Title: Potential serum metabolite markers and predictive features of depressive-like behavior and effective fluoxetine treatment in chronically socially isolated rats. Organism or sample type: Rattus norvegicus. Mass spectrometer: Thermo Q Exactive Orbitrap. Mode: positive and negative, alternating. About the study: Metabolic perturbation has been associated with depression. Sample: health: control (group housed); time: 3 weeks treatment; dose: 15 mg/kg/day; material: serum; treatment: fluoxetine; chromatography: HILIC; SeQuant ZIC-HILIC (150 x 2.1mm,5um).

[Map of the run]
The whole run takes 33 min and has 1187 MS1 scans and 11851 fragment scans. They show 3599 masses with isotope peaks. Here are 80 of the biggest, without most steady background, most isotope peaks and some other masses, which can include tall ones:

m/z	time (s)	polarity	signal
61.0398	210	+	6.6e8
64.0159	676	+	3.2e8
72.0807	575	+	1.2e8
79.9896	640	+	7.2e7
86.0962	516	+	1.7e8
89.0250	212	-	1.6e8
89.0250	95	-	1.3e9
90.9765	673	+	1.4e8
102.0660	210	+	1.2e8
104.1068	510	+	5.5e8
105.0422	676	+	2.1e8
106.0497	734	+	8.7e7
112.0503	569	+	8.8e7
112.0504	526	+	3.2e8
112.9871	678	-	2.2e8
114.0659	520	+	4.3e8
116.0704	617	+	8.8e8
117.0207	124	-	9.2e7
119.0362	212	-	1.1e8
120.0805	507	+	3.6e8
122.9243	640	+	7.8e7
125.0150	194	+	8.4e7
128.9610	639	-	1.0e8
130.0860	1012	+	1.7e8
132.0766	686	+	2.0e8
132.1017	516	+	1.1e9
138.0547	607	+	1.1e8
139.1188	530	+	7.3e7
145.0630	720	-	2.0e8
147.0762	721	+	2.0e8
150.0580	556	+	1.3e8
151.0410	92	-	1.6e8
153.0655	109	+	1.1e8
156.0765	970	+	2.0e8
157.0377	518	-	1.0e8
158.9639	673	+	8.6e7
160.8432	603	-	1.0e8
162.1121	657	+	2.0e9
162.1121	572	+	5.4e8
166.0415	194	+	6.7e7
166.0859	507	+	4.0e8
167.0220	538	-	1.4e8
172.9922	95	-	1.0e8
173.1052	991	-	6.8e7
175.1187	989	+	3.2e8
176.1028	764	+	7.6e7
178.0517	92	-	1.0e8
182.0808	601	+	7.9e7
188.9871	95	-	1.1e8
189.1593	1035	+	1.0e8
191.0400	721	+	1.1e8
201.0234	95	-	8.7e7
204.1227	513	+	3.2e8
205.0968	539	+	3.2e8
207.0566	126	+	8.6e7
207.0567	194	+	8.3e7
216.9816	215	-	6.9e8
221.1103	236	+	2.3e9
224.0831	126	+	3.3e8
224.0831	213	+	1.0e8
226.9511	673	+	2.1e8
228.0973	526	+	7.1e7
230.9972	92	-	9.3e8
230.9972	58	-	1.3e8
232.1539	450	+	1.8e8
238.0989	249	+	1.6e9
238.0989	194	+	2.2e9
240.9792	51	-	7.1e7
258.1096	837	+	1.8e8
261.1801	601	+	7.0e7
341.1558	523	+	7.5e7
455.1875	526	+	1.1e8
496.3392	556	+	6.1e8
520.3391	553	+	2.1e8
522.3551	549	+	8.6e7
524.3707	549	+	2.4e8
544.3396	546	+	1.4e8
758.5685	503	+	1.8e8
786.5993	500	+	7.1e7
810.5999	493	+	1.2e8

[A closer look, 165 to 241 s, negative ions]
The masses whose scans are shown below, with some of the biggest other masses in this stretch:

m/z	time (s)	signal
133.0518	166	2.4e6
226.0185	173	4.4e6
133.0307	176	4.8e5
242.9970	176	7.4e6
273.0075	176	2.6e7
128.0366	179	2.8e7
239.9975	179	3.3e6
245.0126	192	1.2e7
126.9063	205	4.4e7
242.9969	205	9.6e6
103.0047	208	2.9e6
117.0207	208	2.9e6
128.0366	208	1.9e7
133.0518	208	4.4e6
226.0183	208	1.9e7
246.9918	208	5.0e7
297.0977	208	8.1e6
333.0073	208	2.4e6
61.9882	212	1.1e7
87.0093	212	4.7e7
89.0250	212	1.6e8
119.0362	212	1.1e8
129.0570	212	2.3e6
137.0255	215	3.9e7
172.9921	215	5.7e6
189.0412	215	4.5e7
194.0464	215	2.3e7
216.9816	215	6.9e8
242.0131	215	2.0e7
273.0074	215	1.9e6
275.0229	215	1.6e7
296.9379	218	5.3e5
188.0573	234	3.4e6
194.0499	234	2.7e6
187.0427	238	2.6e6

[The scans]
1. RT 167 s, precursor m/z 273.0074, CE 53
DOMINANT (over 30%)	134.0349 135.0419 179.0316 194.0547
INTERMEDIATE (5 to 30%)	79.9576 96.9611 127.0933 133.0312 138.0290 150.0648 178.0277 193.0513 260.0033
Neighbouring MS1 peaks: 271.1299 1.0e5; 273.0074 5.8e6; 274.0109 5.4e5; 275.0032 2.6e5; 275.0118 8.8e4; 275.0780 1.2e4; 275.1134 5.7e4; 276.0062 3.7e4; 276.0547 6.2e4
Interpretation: Ion formula probably C10H9O7S-. Some main peaks are unassigned, so the spectrum may be mixed.

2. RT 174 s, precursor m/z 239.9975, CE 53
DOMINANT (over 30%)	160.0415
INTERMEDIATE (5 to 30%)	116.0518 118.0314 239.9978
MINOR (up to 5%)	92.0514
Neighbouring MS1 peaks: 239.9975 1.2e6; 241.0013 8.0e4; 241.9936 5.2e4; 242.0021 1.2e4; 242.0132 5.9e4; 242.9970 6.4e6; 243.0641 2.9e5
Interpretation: Likely formula C9H7NO5S ([M-H]-, ion C9H6NO5S-). Estimated probability 0.96.
Peaks: 239.9978: precursor; 160.0415: C9H6NO2- (loss of SO3); 116.0518: C8H6N- (loss of CO5S)

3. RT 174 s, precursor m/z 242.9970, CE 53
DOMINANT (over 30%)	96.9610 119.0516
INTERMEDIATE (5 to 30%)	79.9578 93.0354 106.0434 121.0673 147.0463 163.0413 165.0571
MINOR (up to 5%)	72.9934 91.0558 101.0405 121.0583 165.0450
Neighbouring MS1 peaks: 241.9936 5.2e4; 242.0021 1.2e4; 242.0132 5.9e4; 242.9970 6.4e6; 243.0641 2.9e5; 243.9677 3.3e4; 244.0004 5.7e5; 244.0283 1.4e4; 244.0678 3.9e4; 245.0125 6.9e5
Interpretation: Likely formula C9H8O6S ([M-H]-, ion C9H7O6S-). Estimated probability 0.94.
Peaks: 163.0413: C9H7O3- (loss of SO3); 147.0463: C9H7O2- (loss of O4S); 119.0516: C8H7O- (loss of CO5S); 96.9610: HO4S- (loss of C9H6O2); 93.0354: C6H5O- (loss of C3H2O5S); 72.9934: C2HO3- (loss of C7H6O3S)
Structure candidates for C9H8O6S [M-H]-, most likely first: sulfo (E)-3-(2-hydroxyphenyl)prop-2-enoate, O=C(C=Cc1ccccc1O)OS(=O)(=O)O, p=18%; 3-phenyl-2-sulfooxyprop-2-enoic acid, O=C(O)C(=Cc1ccccc1)OS(=O)(=O)O, p=10%; sulfo (E)-3-(4-hydroxyphenyl)prop-2-enoate, O=C(C=Cc1ccc(O)cc1)OS(=O)(=O)O (in silico), p=6%; 3-Hydroxycinnamate sulfate, O=C(O)C=Cc1cccc(OS(=O)(=O)O)c1, p=4%; 3-(2-sulfooxyphenyl)prop-2-enoic acid, O=C(O)C=Cc1ccccc1OS(=O)(=O)O, p=3%; other, p=59%

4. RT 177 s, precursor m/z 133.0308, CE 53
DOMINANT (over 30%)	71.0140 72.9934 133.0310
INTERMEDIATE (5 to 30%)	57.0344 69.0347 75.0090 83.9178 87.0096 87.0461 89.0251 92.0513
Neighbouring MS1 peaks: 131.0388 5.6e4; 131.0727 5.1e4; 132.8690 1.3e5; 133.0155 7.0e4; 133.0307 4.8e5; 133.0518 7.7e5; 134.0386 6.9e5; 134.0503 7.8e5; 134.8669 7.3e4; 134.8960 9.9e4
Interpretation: Not annotated. The spectrum may be mixed.

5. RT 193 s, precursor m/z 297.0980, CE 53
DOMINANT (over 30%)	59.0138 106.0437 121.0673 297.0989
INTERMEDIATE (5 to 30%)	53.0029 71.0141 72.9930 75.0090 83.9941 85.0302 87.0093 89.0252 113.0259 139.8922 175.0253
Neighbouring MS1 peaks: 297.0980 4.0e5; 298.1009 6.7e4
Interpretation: Likely formula C14H18O7 ([M-H]-, ion C14H17O7-). Estimated probability 0.95. Class: Organooxygen compounds.
Peaks: 297.0989: precursor; 175.0253: C6H7O6- (loss of C8H10O); 121.0673: C8H9O- (loss of C6H8O6); 106.0437: C7H6O-•; 89.0252: C3H5O3-; 87.0093: C3H3O3-; 85.0302: C4H5O2-; 75.0090: C2H3O3-; 72.9930: C2HO3-; 71.0141: C3H3O2-; 59.0138: C2H3O2-; 53.0029: C3HO-
Structure candidates for C14H18O7 [M-H]-, most likely first: 4-ethylphenol glucuronide, CCc1ccc(OC2OC(C(=O)O)C(O)C(O)C2O)cc1, p=17%; 6-(3-ethylphenoxy)-3,4,5-trihydroxyoxane-2-carboxylic acid, CCc1cccc(OC2OC(C(=O)O)C(O)C(O)C2O)c1, p=5%; CCc1ccccc1OC1OC(C(=O)O)C(O)C(O)C1O (in silico), p=3%; other, p=75%

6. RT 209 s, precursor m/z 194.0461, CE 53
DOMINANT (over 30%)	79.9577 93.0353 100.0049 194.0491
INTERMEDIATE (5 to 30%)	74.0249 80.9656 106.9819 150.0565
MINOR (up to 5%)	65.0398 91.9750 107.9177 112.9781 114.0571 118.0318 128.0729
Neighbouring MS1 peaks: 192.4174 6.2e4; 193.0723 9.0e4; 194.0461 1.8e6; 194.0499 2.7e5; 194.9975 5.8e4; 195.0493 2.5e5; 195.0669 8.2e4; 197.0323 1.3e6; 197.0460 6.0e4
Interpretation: The ion is C6H12NO4S-. Estimated probability 0.92.
Peaks: 194.0491: precursor; 114.0571: C5H8NO2- (loss of CH4O2S); 106.9819: C2H3O3S- (loss of C4H9NO); 100.0049: C3H2NO3-; 93.0353: C6H5O-; 80.9656: HO3S- (loss of C6H11NO); 74.0249: C2H4NO2- (loss of C4H8O2S)

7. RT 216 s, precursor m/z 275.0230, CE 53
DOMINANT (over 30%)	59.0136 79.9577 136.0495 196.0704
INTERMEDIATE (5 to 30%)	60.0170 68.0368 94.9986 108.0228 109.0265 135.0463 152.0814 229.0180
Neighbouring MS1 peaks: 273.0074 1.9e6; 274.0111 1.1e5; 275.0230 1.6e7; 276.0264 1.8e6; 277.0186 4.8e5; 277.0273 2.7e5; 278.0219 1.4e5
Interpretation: The ion is C10H11O7S-. Estimated probability 0.99.
Peaks: 229.0180: C9H9O5S- (loss of CH2O2); 135.0463: C8H7O2- (loss of C2H4O5S); 108.0228: C6H4O2-•; 59.0136: C2H3O2-

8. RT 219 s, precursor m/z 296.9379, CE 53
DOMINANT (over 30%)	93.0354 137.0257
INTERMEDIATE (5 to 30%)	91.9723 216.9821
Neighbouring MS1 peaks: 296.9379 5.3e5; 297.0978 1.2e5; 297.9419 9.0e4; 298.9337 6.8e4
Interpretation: Likely formula C7H6O9S2 ([M-H]-, ion C7H5O9S2-). Estimated probability 0.96.
Peaks: 216.9821: C7H5O6S- (loss of SO3); 137.0257: C7H5O3- (loss of O6S2); 93.0354: C6H5O-
Structure candidates for C7H6O9S2 [M-H]-, most likely first: O=C(O)c1ccc(OS(=O)(=O)O)c(S(=O)(=O)O)c1 (in silico), p=9%; sulfo 2-sulfooxybenzoate, O=C(OS(=O)(=O)O)c1ccccc1OS(=O)(=O)O, p=4%; O=C(OS(=O)(=O)O)c1ccc(OS(=O)(=O)O)cc1 (in silico), p=3%; other, p=84%

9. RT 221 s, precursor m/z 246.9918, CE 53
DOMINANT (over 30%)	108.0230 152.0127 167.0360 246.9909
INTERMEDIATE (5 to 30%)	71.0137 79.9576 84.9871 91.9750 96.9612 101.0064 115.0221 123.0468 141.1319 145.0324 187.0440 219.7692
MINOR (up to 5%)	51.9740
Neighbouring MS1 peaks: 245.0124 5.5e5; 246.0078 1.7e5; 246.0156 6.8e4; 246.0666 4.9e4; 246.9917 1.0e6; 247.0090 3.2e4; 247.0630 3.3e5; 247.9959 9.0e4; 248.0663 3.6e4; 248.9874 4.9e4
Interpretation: Likely formula C8H8O7S ([M-H]-, ion C8H7O7S-). Estimated probability 0.98. Class: Benzene and substituted derivatives.
Peaks: 246.9909: precursor; 167.0360: C8H7O4- (loss of SO3); 152.0127: C7H4O4-•; 115.0221: C5H7OS- (loss of C3O6); 108.0230: C6H4O2-•; 101.0064: C4H5OS- (loss of C4H2O6); 96.9612: HO4S- (loss of C8H6O3); 71.0137: C3H3O2- (loss of C5H4O5S)
Structure candidates for C8H8O7S [M-H]-, most likely first: vanillic acid sulfateacid lactone, COc1cc(C(=O)O)ccc1OS(=O)(=O)O, p=19%; 4-methoxy-3-(sulfooxy)benzoic acid, COc1ccc(C(=O)O)cc1OS(=O)(=O)O, p=16%; other, p=65%

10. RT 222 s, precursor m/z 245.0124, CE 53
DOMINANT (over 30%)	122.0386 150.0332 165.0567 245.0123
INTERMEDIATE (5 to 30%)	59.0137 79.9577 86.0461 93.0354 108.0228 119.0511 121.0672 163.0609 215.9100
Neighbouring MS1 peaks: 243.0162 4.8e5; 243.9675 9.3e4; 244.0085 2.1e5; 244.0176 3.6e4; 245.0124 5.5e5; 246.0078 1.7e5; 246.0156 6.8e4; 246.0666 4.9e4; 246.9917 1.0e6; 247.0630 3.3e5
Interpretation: Likely formula C9H10O6S ([M-H]-, ion C9H9O6S-). Estimated probability 0.96.
Peaks: 245.0123: precursor; 165.0567: C9H9O3- (loss of SO3); 150.0332: C8H6O3-•; 122.0386: C7H6O2-•; 121.0672: C8H9O- (loss of CO5S); 119.0511: C8H7O- (loss of CH2O5S); 108.0228: C6H4O2-•; 93.0354: C6H5O- (loss of C3H4O5S); 59.0137: C2H3O2- (loss of C7H6O4S)
Structure candidates for C9H10O6S [M-H]-, most likely first: COc1cc(C(C)=O)ccc1OS(=O)(=O)O (in silico), p=13%; Paeonol sulfate, COc1ccc(C(C)=O)c(OS(=O)(=O)O)c1, p=5%; other, p=82%

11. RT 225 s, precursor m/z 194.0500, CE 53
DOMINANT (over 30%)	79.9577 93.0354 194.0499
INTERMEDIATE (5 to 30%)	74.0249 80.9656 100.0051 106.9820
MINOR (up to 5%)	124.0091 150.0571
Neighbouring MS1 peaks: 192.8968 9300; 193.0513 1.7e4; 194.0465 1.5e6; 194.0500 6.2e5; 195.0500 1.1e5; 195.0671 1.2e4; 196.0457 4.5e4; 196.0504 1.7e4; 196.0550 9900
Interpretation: The ion is C6H12NO4S-. Estimated probability 0.92.
Peaks: 194.0499: precursor; 106.9820: C2H3O3S- (loss of C4H9NO); 100.0051: C3H2NO3-; 93.0354: C6H5O-; 80.9656: HO3S- (loss of C6H11NO); 74.0249: C2H4NO2- (loss of C4H8O2S)

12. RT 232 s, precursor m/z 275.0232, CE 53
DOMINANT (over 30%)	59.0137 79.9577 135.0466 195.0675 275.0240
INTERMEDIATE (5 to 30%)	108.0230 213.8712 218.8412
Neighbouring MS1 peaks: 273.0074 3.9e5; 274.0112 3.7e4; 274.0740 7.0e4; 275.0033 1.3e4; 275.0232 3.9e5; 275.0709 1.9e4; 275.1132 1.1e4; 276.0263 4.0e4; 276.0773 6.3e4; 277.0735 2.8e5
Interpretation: The ion is C10H11O7S-. Estimated probability 1.00. Class: Phenylpropanoic acids.
Peaks: 275.0240: precursor; 195.0675: C10H11O4- (loss of SO3); 108.0230: C6H4O2-•; 59.0137: C2H3O2-

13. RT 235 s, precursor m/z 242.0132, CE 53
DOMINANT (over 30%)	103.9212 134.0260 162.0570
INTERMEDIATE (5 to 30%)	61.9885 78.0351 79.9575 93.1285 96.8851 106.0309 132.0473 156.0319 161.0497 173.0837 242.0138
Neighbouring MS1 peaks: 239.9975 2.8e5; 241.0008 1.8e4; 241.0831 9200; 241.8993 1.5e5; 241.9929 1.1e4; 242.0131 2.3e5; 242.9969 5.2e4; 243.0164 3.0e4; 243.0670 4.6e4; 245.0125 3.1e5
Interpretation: Ion formula probably C9H8NO5S-. Estimated probability 0.82.
Peaks: 242.0138: precursor; 162.0570: C9H8NO2- (loss of SO3); 161.0497: C9H7NO2-•; 134.0260: C7H4NO2- (loss of C2H4O3S); 106.0309: C6H4NO- (loss of C3H4O4S); 78.0351: C5H4N- (loss of C4H4O5S)

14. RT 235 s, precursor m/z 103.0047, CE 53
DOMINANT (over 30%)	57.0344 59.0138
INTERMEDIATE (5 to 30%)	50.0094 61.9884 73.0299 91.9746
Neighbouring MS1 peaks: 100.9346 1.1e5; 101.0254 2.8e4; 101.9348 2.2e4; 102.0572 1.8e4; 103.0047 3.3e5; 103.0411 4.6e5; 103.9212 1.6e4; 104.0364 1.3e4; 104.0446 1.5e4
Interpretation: Unassigned. The spectrum may be mixed.

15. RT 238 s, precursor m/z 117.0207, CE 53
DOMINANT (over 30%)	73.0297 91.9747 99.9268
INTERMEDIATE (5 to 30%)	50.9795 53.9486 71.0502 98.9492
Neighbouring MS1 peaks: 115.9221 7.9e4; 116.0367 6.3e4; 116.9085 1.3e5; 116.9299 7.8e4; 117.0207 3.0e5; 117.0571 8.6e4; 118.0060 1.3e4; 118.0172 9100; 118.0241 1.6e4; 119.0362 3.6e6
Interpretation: No annotation.

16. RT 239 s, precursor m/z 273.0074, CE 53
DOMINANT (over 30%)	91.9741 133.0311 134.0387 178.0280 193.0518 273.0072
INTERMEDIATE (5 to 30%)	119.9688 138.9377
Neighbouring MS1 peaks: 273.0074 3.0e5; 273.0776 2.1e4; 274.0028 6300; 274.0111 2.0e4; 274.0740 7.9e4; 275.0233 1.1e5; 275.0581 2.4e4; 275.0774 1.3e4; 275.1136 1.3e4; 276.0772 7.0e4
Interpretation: Ion formula probably C10H9O7S-. A better scan would help confirm this. Estimated probability 0.69.
Peaks: 273.0072: precursor; 193.0518: C10H9O4- (loss of SO3); 178.0280: C9H6O4-•; 134.0387: C8H6O2-•
Structure candidates for C10H10O7S [M-H]-, most likely first: ferulic acid 4-sulfate, COc1cc(C=CC(=O)O)ccc1OS(=O)(=O)O, p=27%; Isoferulic acid 3-sulfate, COc1ccc(C=CC(=O)O)cc1OS(=O)(=O)O, p=3%; other, p=70%

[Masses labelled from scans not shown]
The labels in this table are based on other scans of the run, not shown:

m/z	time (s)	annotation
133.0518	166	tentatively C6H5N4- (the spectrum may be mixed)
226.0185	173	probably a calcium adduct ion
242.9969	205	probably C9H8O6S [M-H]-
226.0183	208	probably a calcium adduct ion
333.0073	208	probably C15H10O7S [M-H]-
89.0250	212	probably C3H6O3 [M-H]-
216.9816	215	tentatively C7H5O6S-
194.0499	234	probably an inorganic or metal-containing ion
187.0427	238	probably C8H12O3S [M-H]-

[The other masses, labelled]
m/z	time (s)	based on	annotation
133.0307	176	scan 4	unassigned
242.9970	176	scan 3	probably C9H8O6S [M-H]-
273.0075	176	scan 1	tentatively C10H9O7S- (the spectrum may be mixed)
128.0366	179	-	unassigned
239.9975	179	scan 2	probably C9H7NO5S [M-H]-
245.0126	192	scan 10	probably C9H10O6S [M-H]-
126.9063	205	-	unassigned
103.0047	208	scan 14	unassigned
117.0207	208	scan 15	unassigned
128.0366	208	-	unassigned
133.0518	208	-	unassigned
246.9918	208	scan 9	probably C8H8O7S [M-H]-
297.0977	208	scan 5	probably C14H18O7 [M-H]-
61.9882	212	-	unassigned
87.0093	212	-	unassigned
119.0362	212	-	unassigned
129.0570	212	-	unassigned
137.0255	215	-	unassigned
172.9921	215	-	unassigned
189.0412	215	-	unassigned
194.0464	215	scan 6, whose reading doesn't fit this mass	unassigned
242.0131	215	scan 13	tentatively C9H8NO5S-
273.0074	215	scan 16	tentatively C10H9O7S-
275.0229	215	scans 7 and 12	C10H11O7S-
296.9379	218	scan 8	probably C7H6O9S2 [M-H]-
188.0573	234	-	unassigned